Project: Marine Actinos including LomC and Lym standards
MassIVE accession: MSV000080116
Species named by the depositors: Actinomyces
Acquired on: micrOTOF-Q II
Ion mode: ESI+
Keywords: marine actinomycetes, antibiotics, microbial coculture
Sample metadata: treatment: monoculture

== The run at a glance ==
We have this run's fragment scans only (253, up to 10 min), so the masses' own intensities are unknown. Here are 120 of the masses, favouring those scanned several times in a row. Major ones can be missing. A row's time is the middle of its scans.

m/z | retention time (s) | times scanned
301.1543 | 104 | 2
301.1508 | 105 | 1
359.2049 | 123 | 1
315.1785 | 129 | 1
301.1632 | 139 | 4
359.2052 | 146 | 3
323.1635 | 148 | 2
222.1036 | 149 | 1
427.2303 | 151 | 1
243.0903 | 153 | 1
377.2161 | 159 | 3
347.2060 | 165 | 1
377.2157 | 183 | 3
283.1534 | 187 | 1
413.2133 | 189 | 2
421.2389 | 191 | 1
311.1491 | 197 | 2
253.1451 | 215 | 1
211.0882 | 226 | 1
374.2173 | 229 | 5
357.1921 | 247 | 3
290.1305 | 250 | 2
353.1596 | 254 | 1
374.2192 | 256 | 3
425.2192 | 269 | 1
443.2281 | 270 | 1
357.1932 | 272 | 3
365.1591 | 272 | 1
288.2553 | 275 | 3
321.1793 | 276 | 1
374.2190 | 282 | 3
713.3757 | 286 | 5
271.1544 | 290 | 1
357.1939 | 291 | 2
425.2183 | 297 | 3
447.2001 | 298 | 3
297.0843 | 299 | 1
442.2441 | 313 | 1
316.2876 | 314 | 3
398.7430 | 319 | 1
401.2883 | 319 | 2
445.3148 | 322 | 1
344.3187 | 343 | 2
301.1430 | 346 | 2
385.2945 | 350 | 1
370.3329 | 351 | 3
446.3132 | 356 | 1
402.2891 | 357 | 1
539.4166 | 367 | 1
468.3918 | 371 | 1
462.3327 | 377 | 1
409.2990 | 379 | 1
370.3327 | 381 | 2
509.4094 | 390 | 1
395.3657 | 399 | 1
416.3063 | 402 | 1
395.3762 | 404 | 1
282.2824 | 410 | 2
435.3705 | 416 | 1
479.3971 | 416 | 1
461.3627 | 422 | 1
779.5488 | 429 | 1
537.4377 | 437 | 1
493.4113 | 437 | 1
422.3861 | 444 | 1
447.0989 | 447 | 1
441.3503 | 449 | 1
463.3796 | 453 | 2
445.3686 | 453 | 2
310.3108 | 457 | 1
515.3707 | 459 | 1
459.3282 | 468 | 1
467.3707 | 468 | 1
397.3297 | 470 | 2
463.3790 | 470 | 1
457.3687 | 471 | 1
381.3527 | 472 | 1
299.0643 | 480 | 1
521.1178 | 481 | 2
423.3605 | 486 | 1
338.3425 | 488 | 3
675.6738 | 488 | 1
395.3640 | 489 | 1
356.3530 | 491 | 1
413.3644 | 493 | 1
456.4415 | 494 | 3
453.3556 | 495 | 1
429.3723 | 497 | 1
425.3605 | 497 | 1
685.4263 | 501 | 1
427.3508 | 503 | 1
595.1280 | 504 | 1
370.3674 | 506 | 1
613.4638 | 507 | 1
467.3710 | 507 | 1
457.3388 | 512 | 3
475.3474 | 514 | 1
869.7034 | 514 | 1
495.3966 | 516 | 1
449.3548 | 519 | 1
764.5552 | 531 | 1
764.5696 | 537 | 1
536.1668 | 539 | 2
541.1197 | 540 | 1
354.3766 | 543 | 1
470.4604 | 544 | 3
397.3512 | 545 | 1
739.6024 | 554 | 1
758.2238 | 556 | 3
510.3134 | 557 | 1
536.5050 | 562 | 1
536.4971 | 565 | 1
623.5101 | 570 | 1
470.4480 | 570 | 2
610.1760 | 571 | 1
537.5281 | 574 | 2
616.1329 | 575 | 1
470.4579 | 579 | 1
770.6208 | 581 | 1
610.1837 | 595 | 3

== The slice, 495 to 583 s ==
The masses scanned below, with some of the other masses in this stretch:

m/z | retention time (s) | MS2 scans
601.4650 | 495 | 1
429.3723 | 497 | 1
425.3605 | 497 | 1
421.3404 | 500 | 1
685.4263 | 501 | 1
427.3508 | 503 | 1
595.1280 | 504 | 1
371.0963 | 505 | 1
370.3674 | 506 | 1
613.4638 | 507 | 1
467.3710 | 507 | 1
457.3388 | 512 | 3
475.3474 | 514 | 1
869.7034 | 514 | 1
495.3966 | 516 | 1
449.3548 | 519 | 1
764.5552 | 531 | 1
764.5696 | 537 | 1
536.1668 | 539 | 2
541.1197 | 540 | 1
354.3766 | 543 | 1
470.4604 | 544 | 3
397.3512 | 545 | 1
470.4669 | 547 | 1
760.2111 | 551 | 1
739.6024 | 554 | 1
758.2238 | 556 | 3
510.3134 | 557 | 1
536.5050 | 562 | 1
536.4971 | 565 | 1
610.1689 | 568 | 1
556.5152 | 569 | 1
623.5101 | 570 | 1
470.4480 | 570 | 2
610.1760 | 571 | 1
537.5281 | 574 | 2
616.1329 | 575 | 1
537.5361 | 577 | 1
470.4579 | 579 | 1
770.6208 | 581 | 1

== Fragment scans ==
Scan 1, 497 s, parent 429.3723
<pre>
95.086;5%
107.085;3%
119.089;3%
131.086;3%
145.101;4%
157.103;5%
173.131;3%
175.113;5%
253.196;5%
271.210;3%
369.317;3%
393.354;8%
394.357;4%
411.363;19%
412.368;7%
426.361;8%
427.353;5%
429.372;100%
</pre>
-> Best ion formula, uncertain: C29H49O2+. Estimated probability 0.80.
Peak formulas, by exact mass: 429.372: precursor | 411.363: C29H47O+ (H2O lost) | 393.354: C29H45+ (2 H2O lost) | 369.317: C26H41O+ (C3H8O lost) | 175.113: C12H15O+ | 173.131: C13H17+ | 157.103: C12H13+ | 145.101: C11H13+ | 131.086: C10H11+ | 107.085: C8H11+ | 95.086: C7H11+

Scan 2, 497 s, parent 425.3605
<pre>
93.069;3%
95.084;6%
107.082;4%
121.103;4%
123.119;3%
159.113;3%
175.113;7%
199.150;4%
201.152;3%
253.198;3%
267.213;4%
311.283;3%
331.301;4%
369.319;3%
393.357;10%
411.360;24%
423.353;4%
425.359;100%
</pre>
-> By mass alone: 123.119 C9H15+, 121.103 C9H13+.

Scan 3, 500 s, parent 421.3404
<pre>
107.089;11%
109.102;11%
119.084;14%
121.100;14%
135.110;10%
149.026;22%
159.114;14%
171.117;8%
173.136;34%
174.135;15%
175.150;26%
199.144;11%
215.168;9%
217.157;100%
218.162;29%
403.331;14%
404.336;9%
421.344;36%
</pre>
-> By mass alone: 109.102 C8H13+.

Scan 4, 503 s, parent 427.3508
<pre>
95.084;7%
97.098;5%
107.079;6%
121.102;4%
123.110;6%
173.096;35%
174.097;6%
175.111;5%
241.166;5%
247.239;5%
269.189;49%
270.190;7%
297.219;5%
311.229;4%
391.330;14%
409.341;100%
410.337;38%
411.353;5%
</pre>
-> Losses from the precursor: H2O to 409.341, 2 H2O to 391.330.

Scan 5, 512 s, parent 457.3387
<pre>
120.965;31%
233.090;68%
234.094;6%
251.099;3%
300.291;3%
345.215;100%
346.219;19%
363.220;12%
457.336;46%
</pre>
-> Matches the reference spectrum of Tris(2-ethylhexyl)phosphate. Formula C24H51O4P, ion [M+Na]+, structure CCCCC(CC)COP(=O)(OCC(CC)CCCC)OCC(CC)CCCC. Regioisomers cannot be ruled out by MS2.
Peak formulas, by exact mass: 345.215: C16H35NaO4P+ | 233.090: C8H19NaO4P+

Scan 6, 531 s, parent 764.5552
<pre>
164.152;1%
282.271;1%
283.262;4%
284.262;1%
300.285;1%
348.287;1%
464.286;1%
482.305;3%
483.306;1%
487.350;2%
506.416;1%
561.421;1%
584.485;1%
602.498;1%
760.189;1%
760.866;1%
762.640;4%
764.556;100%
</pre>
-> Losses from the precursor: C6H10O5 to 602.498, C6H12O6 to 584.485.

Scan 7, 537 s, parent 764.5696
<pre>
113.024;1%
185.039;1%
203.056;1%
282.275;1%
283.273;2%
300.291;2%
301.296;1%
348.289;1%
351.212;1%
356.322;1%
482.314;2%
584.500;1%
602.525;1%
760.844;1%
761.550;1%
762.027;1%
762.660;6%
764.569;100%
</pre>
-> Best ion formula, uncertain: C42H79NNaO9+. This ion alone may not settle the call.

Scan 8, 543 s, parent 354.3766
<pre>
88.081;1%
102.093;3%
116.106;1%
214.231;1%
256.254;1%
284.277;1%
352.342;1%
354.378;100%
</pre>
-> Best ion formula, uncertain: C23H48NO+. This scan alone may not settle the call.

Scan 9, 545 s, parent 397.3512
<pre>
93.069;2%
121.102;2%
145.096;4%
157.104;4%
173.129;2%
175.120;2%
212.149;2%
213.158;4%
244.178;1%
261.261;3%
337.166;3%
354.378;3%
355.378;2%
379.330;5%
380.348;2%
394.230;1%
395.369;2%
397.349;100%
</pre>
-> Best ion formula, uncertain: C28H45O+. This scan alone may not settle the call.

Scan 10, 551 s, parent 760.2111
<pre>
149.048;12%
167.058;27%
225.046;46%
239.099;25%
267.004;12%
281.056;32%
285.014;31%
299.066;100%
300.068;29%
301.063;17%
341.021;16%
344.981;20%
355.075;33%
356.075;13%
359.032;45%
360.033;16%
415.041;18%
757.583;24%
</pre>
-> Reads as siloxane background ion. Estimated probability 0.95.

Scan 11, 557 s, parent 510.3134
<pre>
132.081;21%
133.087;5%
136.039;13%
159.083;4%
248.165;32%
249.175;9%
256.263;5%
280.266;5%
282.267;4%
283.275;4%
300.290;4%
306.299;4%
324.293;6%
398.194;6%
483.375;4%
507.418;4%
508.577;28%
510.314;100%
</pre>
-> [M+H]+ of C33H39N3O2; best candidate, uncertain: Cyasorb, CCCCCCCCOc1ccc(-c2nc(-c3ccc(C)cc3C)nc(-c3ccc(C)cc3C)n2)c(O)c1.

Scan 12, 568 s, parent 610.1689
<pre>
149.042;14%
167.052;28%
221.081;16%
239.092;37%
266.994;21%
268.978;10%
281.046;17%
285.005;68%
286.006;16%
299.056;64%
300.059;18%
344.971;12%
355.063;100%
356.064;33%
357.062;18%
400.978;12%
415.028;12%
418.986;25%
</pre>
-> Reads as siloxane background ion. This scan alone may not settle the call. Estimated probability 0.91.

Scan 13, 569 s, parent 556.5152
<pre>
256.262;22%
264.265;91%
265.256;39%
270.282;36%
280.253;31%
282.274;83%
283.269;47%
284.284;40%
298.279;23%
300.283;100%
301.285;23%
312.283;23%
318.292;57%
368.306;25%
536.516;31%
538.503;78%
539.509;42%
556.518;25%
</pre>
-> Losses from the precursor: H2O to 538.503.

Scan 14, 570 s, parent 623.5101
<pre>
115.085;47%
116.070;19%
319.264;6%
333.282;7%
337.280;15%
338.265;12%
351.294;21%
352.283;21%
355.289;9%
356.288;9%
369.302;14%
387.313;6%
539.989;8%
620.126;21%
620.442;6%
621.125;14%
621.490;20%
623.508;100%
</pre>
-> By mass alone: 116.070 C5H10NO2+, 115.085 C5H11N2O+.

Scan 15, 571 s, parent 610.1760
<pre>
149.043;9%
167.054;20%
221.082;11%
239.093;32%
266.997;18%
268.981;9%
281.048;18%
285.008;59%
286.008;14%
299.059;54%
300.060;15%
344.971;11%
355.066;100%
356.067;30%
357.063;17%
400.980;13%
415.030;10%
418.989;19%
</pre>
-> Ranked ion formulas (unconfirmed): C34H28NO10+ 0.14.

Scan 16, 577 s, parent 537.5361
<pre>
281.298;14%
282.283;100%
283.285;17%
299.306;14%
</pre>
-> [M+H]+ of C34H68N2O2; a weak lead is N-[2-(hexadecanoylamino)ethyl]hexadecanamide, CCCCCCCCCCCCCCCC(=O)NCCNC(=O)CCCCCCCCCCCCCCC or something close to it. Estimated probability 0.68. Class: Fatty Acyls.
Peak formulas, by exact mass: 299.306: C18H39N2O+ | 282.283: C18H36NO+ | 281.298: C18H37N2+

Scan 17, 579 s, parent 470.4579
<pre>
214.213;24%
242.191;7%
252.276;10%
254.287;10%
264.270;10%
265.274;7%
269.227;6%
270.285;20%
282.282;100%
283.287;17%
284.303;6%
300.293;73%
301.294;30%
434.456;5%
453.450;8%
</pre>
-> Ranked ion formulas (unconfirmed): C29H60NO3+ 0.47.

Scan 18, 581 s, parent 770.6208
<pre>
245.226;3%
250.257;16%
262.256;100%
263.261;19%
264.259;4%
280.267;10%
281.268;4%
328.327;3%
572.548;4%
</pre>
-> Lipid HexCer 38:2;O3 (C44H83NO9, [M+H]+); chains and positions are not fixed. Estimated probability 0.95.
Peak formulas, by exact mass: 280.267: C18H34NO+ | 262.256: C18H32N+

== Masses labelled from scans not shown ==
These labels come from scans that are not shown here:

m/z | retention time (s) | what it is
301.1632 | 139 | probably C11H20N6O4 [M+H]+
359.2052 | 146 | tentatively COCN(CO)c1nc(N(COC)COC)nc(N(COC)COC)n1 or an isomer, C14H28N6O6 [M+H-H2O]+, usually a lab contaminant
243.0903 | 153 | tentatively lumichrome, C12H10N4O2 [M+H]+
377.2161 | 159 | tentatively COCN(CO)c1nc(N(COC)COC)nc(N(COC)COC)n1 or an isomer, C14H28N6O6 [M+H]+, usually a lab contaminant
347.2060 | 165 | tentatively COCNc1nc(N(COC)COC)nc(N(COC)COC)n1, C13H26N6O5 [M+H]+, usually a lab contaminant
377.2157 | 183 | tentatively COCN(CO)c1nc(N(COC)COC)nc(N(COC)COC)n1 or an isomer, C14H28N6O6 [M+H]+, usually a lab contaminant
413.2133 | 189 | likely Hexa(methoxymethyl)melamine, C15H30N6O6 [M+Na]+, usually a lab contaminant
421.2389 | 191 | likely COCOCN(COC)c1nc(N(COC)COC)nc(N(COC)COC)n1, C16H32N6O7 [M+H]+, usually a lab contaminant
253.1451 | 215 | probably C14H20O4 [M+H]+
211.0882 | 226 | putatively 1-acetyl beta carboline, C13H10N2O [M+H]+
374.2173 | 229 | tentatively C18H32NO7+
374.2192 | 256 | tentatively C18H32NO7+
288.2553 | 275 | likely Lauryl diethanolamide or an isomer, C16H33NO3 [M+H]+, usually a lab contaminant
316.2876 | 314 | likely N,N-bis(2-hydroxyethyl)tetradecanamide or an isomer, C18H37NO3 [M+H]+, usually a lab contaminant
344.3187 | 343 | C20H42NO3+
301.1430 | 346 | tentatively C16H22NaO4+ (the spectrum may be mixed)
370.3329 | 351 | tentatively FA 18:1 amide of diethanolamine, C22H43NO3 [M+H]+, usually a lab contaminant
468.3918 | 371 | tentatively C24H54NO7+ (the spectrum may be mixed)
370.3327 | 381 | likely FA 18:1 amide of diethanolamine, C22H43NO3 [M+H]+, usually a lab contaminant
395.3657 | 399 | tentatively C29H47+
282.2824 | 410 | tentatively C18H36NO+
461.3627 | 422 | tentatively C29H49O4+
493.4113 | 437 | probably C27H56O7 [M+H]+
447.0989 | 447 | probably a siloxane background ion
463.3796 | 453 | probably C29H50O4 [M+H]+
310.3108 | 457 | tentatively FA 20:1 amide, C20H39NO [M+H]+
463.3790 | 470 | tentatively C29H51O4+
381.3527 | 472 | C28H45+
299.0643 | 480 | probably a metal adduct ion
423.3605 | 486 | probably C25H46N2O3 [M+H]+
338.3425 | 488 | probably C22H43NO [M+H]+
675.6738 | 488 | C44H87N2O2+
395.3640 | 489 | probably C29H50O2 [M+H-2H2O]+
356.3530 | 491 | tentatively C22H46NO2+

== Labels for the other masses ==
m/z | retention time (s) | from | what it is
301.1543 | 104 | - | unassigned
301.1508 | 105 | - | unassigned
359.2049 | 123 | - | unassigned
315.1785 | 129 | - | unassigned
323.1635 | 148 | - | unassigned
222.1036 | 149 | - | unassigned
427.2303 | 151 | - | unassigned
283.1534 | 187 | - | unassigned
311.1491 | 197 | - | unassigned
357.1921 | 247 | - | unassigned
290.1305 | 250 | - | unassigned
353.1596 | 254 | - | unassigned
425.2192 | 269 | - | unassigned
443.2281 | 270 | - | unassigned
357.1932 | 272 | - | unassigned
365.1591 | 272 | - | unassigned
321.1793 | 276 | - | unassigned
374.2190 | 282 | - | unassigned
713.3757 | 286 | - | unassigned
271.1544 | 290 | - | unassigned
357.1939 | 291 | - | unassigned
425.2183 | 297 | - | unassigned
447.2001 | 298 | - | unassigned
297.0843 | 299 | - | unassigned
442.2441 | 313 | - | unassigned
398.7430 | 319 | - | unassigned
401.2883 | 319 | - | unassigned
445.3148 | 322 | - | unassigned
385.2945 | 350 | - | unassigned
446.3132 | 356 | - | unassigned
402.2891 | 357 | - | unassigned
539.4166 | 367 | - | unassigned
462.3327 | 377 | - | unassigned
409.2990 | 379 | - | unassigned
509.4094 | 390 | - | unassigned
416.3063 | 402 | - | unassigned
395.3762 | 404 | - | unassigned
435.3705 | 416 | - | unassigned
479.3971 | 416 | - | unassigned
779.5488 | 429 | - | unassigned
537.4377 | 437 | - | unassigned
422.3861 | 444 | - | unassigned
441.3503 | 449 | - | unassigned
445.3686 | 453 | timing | probably [M+H-H2O]+ of the molecule that gives 463.3796 (C29H50O4)
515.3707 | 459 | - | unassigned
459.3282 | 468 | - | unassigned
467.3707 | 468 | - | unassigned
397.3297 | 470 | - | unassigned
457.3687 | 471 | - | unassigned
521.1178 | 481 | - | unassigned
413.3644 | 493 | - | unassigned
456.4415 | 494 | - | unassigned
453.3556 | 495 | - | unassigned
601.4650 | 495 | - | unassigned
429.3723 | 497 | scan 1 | tentatively C29H49O2+
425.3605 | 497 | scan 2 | unassigned
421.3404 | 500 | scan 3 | unassigned
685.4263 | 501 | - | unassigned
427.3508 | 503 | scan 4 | unassigned
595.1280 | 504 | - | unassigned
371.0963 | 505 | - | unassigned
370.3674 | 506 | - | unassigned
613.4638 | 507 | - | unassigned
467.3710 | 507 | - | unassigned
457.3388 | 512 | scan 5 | putatively Tris(2-ethylhexyl)phosphate, C24H51O4P [M+Na]+, usually a lab contaminant
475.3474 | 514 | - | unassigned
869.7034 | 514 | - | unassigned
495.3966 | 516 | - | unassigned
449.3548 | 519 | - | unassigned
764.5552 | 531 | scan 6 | unassigned
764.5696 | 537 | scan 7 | tentatively C42H79NNaO9+
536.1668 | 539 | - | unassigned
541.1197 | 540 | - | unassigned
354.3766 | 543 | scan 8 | tentatively C23H48NO+
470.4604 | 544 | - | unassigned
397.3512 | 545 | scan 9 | tentatively C28H45O+
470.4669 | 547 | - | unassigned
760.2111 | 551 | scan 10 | probably a siloxane background ion
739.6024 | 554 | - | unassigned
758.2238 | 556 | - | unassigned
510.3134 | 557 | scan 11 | tentatively Cyasorb, C33H39N3O2 [M+H]+, usually a lab contaminant
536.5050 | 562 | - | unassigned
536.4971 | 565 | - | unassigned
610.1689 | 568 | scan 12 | probably a siloxane background ion
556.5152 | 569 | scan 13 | unassigned
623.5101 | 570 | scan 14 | unassigned
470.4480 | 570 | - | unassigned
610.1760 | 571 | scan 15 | unassigned
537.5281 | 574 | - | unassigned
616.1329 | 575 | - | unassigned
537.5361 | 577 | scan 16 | tentatively N-[2-(hexadecanoylamino)ethyl]hexadecanamide or an isomer, C34H68N2O2 [M+H]+, usually a lab contaminant
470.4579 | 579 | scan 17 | unassigned
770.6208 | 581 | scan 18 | HexCer 38:2;O3, C44H83NO9 [M+H]+
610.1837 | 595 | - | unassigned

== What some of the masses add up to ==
- At 453 s, 2 masses probably come from one molecule, C29H50O4: 463.3796 [M+H]+ and 445.3686 [M+H-H2O]+.